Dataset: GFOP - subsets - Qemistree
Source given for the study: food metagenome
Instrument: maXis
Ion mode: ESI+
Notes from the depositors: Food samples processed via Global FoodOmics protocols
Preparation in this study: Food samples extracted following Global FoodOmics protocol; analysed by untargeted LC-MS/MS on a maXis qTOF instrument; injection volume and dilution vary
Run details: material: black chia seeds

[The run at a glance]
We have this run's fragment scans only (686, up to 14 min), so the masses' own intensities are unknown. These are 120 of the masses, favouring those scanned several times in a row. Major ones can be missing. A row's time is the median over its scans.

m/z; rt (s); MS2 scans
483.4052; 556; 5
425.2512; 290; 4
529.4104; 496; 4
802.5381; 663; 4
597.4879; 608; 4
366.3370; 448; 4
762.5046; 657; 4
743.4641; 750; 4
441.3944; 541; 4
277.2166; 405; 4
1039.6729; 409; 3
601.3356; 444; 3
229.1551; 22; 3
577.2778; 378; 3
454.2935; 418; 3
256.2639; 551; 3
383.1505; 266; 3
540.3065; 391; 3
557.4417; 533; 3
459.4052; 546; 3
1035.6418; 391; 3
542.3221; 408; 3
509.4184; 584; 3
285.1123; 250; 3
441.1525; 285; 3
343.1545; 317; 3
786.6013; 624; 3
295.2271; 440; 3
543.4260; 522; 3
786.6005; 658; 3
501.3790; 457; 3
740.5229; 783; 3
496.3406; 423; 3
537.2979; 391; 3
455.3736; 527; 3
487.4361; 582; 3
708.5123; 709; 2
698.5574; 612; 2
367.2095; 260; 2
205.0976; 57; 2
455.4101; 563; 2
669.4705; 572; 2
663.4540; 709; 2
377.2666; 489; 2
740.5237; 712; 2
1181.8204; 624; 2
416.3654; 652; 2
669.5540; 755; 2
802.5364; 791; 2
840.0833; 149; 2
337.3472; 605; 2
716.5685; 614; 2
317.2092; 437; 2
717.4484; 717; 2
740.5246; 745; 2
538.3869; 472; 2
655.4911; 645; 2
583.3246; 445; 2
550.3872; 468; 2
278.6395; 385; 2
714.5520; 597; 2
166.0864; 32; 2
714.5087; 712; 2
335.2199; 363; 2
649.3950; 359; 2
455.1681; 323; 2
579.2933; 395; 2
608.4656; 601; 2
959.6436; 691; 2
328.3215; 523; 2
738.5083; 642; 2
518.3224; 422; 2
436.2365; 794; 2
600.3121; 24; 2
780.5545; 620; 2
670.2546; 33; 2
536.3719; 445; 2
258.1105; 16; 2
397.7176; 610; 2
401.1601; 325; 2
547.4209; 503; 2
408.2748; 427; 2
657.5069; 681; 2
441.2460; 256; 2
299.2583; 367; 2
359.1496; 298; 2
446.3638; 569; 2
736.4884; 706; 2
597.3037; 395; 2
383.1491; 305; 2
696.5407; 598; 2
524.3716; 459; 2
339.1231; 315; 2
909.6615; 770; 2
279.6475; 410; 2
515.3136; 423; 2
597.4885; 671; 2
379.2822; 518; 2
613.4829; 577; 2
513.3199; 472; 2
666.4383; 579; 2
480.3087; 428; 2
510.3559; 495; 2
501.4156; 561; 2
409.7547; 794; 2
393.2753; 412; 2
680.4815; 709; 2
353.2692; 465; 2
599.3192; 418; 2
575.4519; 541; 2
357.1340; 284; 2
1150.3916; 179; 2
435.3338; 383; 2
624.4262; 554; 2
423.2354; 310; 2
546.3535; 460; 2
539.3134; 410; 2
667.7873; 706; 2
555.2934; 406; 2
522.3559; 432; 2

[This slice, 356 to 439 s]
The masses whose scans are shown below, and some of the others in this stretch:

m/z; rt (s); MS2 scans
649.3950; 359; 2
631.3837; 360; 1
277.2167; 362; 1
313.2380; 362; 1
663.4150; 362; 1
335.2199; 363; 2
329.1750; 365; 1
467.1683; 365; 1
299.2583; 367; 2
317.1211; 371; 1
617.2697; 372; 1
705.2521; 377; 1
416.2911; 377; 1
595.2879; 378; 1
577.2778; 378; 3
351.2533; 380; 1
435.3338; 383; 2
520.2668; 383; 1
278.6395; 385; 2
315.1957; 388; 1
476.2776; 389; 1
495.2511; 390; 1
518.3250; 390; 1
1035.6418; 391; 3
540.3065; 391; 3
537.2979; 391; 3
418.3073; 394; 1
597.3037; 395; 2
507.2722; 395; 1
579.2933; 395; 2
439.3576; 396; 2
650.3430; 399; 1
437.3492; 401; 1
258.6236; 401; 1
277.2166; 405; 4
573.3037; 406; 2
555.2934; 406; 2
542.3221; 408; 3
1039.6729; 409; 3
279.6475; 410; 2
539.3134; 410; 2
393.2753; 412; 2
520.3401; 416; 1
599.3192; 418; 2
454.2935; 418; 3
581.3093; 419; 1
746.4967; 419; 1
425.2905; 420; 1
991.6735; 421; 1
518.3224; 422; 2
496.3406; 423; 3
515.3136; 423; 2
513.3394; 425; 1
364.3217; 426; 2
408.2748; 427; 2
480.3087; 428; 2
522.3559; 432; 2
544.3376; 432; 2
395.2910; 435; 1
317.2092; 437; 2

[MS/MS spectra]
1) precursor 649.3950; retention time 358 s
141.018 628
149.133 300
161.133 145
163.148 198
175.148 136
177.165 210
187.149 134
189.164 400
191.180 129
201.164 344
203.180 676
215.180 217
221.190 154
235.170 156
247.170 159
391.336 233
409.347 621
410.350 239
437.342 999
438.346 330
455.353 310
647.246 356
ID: CC1(C)CCC2(C(=O)O)CCC3(C)C(=CCC4C5(C)CCC(OC6OC(C(=O)O)C(O)C(O)C6O)C(C)(CO)C5CCC43C)C2C1 or a close isomer (C36H56O10, [M+H]+). Likely class: Prenol lipids.
Structure candidates for C36H56O10 [M+H]+, most likely first:
0.36 CC1(C)CCC2(C(=O)O)CCC3(C)C(=CCC4C5(C)CCC(OC6OC(C(=O)O)C(O)C(O)C6O)C(C)(CO)C5CCC43C)C2C1
0.64 something else
Peaks:
141.018 C6H5O4+
149.133 C11H17+
161.133 C12H17+
163.148 C12H19+
175.148 C13H19+
177.165 C13H21+
187.149 C14H19+
189.164 C14H21+
191.180 C14H23+
201.164 C15H21+
203.180 C15H23+
215.180 C16H23+
221.190 C15H25O+
235.170 C15H23O2+
247.170 C16H23O2+
391.336 C29H43+
409.347 C29H45O+
437.342 C30H45O2+
455.353 C30H47O3+

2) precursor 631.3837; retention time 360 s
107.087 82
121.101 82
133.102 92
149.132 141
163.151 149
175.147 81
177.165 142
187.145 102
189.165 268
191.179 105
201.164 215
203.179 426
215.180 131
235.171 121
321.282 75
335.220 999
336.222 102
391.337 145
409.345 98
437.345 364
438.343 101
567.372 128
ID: Comes out with scan 1, and the two masses fit one molecule, C36H56O10, as [M+H]+ there and [M+H-H2O]+ here. So this ion is probably C36H55O9+.

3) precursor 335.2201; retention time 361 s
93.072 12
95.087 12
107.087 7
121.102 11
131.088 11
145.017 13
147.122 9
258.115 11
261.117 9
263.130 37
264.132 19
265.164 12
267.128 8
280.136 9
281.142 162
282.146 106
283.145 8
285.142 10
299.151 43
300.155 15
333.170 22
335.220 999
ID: Ion formula C18H32NaO4+; adduct and structure open. Another ion of the same compound would help confirm this.

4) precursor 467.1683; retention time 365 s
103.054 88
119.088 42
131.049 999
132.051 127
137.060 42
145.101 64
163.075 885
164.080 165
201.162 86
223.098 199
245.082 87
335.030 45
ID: Best ion formula, uncertain: C24H28NaO8+.
Peaks:
103.054 C8H7+
131.049 C9H7O+
137.060 C8H9O2+
145.101 C11H13+
163.075 C10H11O2+
223.098 C12H15O4+

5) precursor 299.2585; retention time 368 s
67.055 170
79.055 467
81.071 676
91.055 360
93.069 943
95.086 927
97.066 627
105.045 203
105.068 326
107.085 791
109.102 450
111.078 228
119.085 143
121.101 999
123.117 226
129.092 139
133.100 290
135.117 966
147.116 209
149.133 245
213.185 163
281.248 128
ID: Ion formula C18H35O3+; adduct and structure open.
Peaks:
67.055 C5H7+
79.055 C6H7+
81.071 C6H9+
91.055 C7H7+
93.069 C7H9+
95.086 C7H11+
97.066 C6H9O+
107.085 C8H11+
109.102 C8H13+
119.085 C9H11+
121.101 C9H13+
123.117 C9H15+
129.092 C7H13O2+
133.100 C10H13+
135.117 C10H15+
147.116 C11H15+
149.133 C11H17+
213.185 C13H25O2+ (C5H10O lost)
281.248 C18H33O2+ (H2O lost)

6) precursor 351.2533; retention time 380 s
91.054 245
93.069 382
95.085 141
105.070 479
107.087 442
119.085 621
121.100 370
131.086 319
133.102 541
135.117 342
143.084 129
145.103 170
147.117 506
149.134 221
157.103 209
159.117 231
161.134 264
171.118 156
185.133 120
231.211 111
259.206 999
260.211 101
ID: C21H35O4+; most likely C21H34O4 as [M+H]+. No structure assigned.
Peaks:
91.054 C7H7+
93.069 C7H9+
95.085 C7H11+
105.070 C8H9+
107.087 C8H11+
119.085 C9H11+
121.100 C9H13+
131.086 C10H11+
133.102 C10H13+
135.117 C10H15+
147.117 C11H15+
159.117 C12H15+
185.133 C14H17+
231.211 C17H27+
259.206 C18H27O+ (C3H8O3 lost)

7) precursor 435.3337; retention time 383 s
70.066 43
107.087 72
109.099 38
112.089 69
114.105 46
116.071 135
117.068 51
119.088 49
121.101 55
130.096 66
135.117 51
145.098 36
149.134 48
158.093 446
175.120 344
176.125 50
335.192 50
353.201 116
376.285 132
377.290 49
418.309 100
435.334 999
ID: C24H43N4O3+; most likely C24H42N4O3 as [M+H]+. No structure assigned.
Peaks:
70.066 C4H8N+
116.071 C5H10NO2+
121.101 C9H13+
135.117 C10H15+
145.098 C6H13N2O2+
158.093 C6H12N3O2+
175.120 C6H15N4O2+
376.285 C23H38NO3+ (CH5N3 lost)
435.334 C24H43N4O3+ (precursor)

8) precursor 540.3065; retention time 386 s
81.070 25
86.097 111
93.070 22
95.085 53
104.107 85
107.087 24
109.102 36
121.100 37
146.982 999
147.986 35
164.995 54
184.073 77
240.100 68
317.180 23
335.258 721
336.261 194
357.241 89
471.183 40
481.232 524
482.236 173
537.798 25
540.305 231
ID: C26H48NNaO7P+; most likely C26H48NO7P as [M+Na]+. No structure assigned.
Peaks:
86.097 C5H12N+
95.085 C7H11+
104.107 C5H14NO+
146.982 C2H5NaO4P+
335.258 C21H35O3+
481.232 C23H39NaO7P+ (C3H9N lost)
540.305 C26H48NNaO7P+ (precursor)

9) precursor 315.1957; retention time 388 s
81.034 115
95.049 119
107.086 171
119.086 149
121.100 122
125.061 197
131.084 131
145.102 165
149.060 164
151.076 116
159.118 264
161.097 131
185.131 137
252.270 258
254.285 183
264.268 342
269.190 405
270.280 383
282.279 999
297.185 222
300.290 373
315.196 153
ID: Ion formula C20H27O3+; adduct and structure open.

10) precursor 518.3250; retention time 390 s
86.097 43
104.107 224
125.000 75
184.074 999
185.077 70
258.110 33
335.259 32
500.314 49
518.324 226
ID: Comes out with scan 8, and the two masses fit one molecule, C26H48NO7P, as [M+Na]+ there and [M+H]+ here. lysophosphatidylcholine; LPC 18:3; C26H48NO7P; [M+H]+.
Peaks:
86.097 C5H12N+
104.107 C5H14NO+
125.000 C2H6O4P+
184.074 C5H15NO4P+
500.314 C26H47NO6P+ (H2O lost)
518.324 C26H49NO7P+ (precursor)

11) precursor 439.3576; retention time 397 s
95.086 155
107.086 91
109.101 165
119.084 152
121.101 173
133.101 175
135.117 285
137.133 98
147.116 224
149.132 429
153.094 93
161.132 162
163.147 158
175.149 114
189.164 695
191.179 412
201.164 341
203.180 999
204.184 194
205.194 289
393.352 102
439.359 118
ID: Ion formula C30H47O2+; adduct and structure open. Likely class: Prenol lipids.
Peaks:
95.086 C7H11+
107.086 C8H11+
109.101 C8H13+
121.101 C9H13+
133.101 C10H13+
135.117 C10H15+
137.133 C10H17+
149.132 C11H17+
161.132 C12H17+
175.149 C13H19+
189.164 C14H21+
191.179 C14H23+
201.164 C15H21+
203.180 C15H23+
393.352 C29H45+ (CH2O2 lost)
439.359 C30H47O2+ (precursor)

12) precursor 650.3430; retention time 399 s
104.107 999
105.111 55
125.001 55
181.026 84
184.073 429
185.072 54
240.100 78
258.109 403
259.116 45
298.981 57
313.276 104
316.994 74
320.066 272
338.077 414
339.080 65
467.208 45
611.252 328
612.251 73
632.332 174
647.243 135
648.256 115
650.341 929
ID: Losses from the precursor: H2O to 632.332. Low-mass fragments fit 104.107 C5H14NO+. Commonly read as 104.107 (choline), though other structures fit.

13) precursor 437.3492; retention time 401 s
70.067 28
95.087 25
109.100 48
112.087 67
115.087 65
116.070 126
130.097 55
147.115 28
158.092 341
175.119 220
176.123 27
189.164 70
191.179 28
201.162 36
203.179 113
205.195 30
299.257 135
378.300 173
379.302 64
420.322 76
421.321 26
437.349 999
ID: Likely the lipid FA 18:2 amide of arginine (C24H44N4O3, [M+H]+).
Peaks:
112.087 C5H10N3+
115.087 C5H11N2O+
130.097 C5H12N3O+
158.092 C6H12N3O2+
175.119 C6H15N4O2+
189.164 C14H21+
191.179 C14H23+
203.179 C15H23+
205.195 C15H25+
378.300 C23H40NO3+ (CH5N3 lost)
420.322 C24H42N3O3+ (NH3 lost)
437.349 C24H45N4O3+ (precursor)

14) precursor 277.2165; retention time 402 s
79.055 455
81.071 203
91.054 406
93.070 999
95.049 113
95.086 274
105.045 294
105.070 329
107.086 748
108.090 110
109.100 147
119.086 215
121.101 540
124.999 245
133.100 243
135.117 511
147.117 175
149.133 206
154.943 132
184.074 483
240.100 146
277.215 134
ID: Low-mass fragments fit 149.133 C11H17+, 147.117 C11H15+, 135.117 C10H15+, 119.086 C9H11+, 107.086 C8H11+, 105.070 C8H9+, 95.086 C7H11+, 95.049 C6H7O+, 93.070 C7H9+, 91.054 C7H7+, 79.055 C6H7+. Commonly read as 91.054 (benzyl or tropylium), though other structures fit.

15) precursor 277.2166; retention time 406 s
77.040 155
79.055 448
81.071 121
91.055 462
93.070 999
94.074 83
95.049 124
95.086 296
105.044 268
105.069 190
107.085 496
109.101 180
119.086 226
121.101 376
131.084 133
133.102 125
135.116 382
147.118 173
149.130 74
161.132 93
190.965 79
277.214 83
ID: Ion formula C18H29O2+; adduct and structure open. Likely class: Fatty Acyls. May be an in-source fragment.
Peaks:
79.055 C6H7+
81.071 C6H9+
91.055 C7H7+
93.070 C7H9+
95.049 C6H7O+
95.086 C7H11+
105.069 C8H9+
107.085 C8H11+
109.101 C8H13+
119.086 C9H11+
121.101 C9H13+
133.102 C10H13+
135.116 C10H15+
147.118 C11H15+
161.132 C12H17+
277.214 C18H29O2+ (precursor)

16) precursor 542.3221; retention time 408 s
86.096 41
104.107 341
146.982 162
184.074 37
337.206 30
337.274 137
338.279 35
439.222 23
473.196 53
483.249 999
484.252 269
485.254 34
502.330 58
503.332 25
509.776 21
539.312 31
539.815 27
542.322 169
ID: C26H50NNaO7P+; most likely C26H50NO7P as [M+Na]+. No structure assigned. Likely class: Glycerophospholipids.
Peaks:
86.096 C5H12N+
104.107 C5H14NO+
146.982 C2H5NaO4P+
337.274 C21H37O3+
483.249 C23H41NaO7P+ (C3H9N lost)
502.330 C26H49NO6P+ (HNaO lost)

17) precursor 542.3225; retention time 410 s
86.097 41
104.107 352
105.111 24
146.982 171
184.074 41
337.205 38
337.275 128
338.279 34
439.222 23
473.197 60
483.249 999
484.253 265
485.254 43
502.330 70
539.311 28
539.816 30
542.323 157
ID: C26H50NNaO7P+; most likely C26H50NO7P as [M+Na]+. No structure assigned. Likely class: Glycerophospholipids.
Peaks:
86.097 C5H12N+
104.107 C5H14NO+
146.982 C2H5NaO4P+
337.275 C21H37O3+
483.249 C23H41NaO7P+ (C3H9N lost)
502.330 C26H49NO6P+ (HNaO lost)

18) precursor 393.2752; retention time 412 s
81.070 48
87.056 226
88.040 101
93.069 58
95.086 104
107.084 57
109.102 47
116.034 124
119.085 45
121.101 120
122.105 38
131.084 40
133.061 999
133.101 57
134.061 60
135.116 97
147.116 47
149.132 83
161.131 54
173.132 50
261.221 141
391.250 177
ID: C22H37N2O4+; most likely C22H36N2O4 as [M+H]+. No structure assigned.
Peaks:
81.070 C6H9+
87.056 C3H7N2O+
88.040 C3H6NO2+
93.069 C7H9+
95.086 C7H11+
109.102 C8H13+
116.034 C4H6NO3+
119.085 C9H11+
121.101 C9H13+
133.061 C4H9N2O3+
133.101 C10H13+
134.061 C8H8NO+
135.116 C10H15+
149.132 C11H17+
173.132 C13H17+
261.221 C18H29O+

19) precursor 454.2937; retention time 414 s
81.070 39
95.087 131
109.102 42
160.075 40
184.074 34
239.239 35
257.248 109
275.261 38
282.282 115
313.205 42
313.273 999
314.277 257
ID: lysophosphatidylethanolamine; LPE 16:0; C21H44NO7P; [M+H]+.
Peaks:
95.087 C7H11+
109.102 C8H13+
257.248 C16H33O2+
313.273 C19H37O3+

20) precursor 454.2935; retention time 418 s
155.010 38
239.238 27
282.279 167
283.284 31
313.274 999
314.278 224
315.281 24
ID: Level 3: LPE 16:0 | C21H44NO7P | [M+H]+.
Peaks:
282.279 C18H36NO+
313.274 C19H37O3+

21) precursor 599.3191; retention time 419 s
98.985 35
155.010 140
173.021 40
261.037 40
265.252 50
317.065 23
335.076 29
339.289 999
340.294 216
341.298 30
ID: C27H52O12P+; most likely C27H51O12P as [M+H]+. No structure assigned. Likely class: Glycerophospholipids.
Peaks:
155.010 C3H8O5P+
173.021 C3H10O6P+
339.289 C21H39O3+

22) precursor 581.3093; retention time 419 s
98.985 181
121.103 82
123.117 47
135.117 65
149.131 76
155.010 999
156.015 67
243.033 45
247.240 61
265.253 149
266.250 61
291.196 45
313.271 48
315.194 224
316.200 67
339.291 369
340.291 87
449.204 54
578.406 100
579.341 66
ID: Tentatively the lipid LPI 18:1 (C27H51O12P, [M+H-H2O]+). A better scan would help confirm this.
Peaks:
98.985 H4O4P+
123.117 C9H15+
135.117 C10H15+
155.010 C3H8O5P+
265.253 C18H33O+
291.196 C18H27O3+
315.194 C13H32O6P+
339.291 C21H39O3+

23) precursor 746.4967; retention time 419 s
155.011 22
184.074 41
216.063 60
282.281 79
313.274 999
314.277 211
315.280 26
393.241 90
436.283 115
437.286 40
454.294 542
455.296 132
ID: Best ion formula, uncertain: C39H73NO10P+. Likely class: Glycerophospholipids.
Peaks:
184.074 C5H15NO4P+
216.063 C5H15NO6P+
313.274 C19H37O3+
393.241 C19H38O6P+
436.283 C21H43NO6P+
454.294 C21H45NO7P+

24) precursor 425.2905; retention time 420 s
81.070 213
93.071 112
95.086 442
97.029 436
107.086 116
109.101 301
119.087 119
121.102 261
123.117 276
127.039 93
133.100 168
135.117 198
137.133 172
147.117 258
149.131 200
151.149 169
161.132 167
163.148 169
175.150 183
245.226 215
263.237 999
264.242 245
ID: Ion formula C24H41O6+; adduct and structure open.
Peaks:
81.070 C6H9+
95.086 C7H11+
97.029 C5H5O2+
107.086 C8H11+
109.101 C8H13+
123.117 C9H15+
127.039 C6H7O3+
135.117 C10H15+
137.133 C10H17+
147.117 C11H15+
151.149 C11H19+
161.132 C12H17+
163.148 C12H19+
245.226 C18H29+
263.237 C18H31O+

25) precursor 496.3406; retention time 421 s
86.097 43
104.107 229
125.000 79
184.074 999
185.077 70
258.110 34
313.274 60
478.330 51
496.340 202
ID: Fragments are those of a lysophosphatidylcholine. Mass fits LPC 16:0, C24H50NO7P, as [M+H]+.
Peaks:
86.097 C5H12N+
104.107 C5H14NO+
125.000 C2H6O4P+
184.074 C5H15NO4P+
313.274 C19H37O3+
478.330 C24H49NO6P+ (H2O lost)
496.340 C24H51NO7P+ (precursor)

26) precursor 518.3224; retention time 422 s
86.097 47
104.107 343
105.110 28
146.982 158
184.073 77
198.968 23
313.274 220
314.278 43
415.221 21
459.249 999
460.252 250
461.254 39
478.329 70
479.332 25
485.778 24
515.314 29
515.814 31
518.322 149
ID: Elutes with scan 25, and the two masses fit one molecule, C24H50NO7P, as [M+H]+ there and [M+Na]+ here. C24H50NO7P, [M+Na]+: LPC 16:0 or an isomer (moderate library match).
Peaks:
86.097 C5H12N+
104.107 C5H14NO+
146.982 C2H5NaO4P+
313.274 C19H37O3+
459.249 C21H41NaO7P+ (C3H9N lost)

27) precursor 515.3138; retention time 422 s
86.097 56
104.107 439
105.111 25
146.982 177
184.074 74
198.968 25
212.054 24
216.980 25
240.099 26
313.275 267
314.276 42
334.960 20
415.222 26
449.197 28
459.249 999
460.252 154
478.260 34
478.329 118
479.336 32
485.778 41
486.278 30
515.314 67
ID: Low-mass fragments fit 104.107 C5H14NO+, 86.097 C5H12N+. Commonly read as 104.107 (choline), though other structures fit.

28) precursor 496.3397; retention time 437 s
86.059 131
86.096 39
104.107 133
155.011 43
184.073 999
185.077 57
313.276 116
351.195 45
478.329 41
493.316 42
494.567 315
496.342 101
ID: lysophosphatidylcholine; LPC 16:0; C24H50NO7P; [M+H]+.
Peaks:
104.107 C5H14NO+
155.011 C3H8O5P+
184.073 C5H15NO4P+
313.276 C22H35N+•
478.329 C24H49NO6P+ (H2O lost)
496.342 C24H51NO7P+ (precursor)

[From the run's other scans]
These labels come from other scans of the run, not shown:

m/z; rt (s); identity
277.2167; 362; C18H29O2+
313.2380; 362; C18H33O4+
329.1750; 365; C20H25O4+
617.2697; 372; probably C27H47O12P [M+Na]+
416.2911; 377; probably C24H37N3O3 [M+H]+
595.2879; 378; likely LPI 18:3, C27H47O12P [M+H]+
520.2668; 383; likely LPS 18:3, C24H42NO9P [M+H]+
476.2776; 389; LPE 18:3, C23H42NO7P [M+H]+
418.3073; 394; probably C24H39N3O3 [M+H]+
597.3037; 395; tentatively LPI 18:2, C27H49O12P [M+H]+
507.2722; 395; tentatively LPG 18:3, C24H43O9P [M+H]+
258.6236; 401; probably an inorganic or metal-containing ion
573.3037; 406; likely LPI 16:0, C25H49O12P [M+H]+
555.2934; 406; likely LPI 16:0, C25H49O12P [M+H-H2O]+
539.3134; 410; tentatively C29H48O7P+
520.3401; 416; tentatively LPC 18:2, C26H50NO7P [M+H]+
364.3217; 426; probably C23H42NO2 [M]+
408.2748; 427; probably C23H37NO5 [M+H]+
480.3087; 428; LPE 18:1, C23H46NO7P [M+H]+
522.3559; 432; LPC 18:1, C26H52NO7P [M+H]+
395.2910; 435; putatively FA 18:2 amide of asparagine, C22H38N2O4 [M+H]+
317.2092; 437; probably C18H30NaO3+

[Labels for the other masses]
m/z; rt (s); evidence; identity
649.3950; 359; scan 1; CC1(C)CCC2(C(=O)O)CCC3(C)C(=CCC4C5(C)CCC(OC6OC(C(=O)O)C(O)C(O)C6O)C(C)(CO)C5CCC43C)C2C1 or an isomer, C36H56O10 [M+H]+
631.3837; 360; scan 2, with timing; probably [M+H-H2O]+ of the molecule that gives 649.3950 (C36H56O10)
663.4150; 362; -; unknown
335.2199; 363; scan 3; probably C18H32NaO4+
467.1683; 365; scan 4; tentatively C24H28NaO8+
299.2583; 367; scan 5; C18H35O3+
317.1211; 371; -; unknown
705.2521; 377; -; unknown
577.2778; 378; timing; probably [M+H-H2O]+ of the molecule that gives 595.2879 (likely LPI 18:3)
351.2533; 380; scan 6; probably C21H34O4 [M+H]+
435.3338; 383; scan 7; probably C24H42N4O3 [M+H]+
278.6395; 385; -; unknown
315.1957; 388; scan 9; probably C20H27O3+
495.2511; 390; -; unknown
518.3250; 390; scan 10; LPC 18:3, C26H48NO7P [M+H]+
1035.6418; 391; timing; probably [2M+H]+ of the molecule that gives 518.3250 (LPC 18:3)
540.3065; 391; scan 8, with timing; probably [M+Na]+ of the molecule that gives 518.3250 (LPC 18:3)
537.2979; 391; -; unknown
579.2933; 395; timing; probably [M+H-H2O]+ of the molecule that gives 597.3037 (tentatively LPI 18:2)
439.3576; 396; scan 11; C30H47O2+
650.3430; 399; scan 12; unknown
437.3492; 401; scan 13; likely FA 18:2 amide of arginine, C24H44N4O3 [M+H]+
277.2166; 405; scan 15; C18H29O2+
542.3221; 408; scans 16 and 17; probably C26H50NO7P [M+Na]+
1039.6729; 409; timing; probably [2M+H]+ of the molecule that gives 542.3221 (C26H50NO7P)
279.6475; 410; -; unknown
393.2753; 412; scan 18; probably C22H36N2O4 [M+H]+
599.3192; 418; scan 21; probably C27H51O12P [M+H]+
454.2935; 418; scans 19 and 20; LPE 16:0, C21H44NO7P [M+H]+
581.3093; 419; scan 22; tentatively LPI 18:1, C27H51O12P [M+H-H2O]+
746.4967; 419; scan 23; tentatively C39H73NO10P+
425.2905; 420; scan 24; C24H41O6+
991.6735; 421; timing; probably [2M+H]+ of the molecule that gives 496.3406 (LPC 16:0)
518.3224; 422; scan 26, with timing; probably [M+Na]+ of the molecule that gives 496.3406 (LPC 16:0)
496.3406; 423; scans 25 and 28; LPC 16:0, C24H50NO7P [M+H]+
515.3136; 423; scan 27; unknown
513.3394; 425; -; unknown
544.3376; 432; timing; probably [M+Na]+ of the molecule that gives 522.3559 (LPC 18:1)

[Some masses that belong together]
- At 359 s, 2 masses probably come from one molecule, CC1(C)CCC2(C(=O)O)CCC3(C)C(=CCC4C5(C)CCC(OC6OC(C(=O)O)C(O)C(O)C6O)C(C)(CO)C5CCC43C)C2C1 or an isomer (C36H56O10): 649.3950 [M+H]+ and 631.3837 [M+H-H2O]+.
- At 378 s, 2 masses probably come from one molecule, likely LPI 18:3 (C27H47O12P): 595.2879 [M+H]+ and 577.2778 [M+H-H2O]+.
- At 390 s, 3 masses probably come from one molecule, LPC 18:3 (C26H48NO7P): 518.3250 [M+H]+, 540.3065 [M+Na]+ and 1035.6418 [2M+H]+.
- At 395 s, 2 masses probably come from one molecule, tentatively LPI 18:2 (C27H49O12P): 597.3037 [M+H]+ and 579.2933 [M+H-H2O]+.
- At 408 s, 2 masses probably come from one molecule, C26H50NO7P: 542.3221 [M+Na]+ and 1039.6729 [2M+H]+.
- At 423 s, 3 masses probably come from one molecule, LPC 16:0 (C24H50NO7P): 496.3406 [M+H]+, 518.3224 [M+Na]+ and 991.6735 [2M+H]+.
- At 432 s, 2 masses probably come from one molecule, LPC 18:1 (C26H52NO7P): 522.3559 [M+H]+ and 544.3376 [M+Na]+.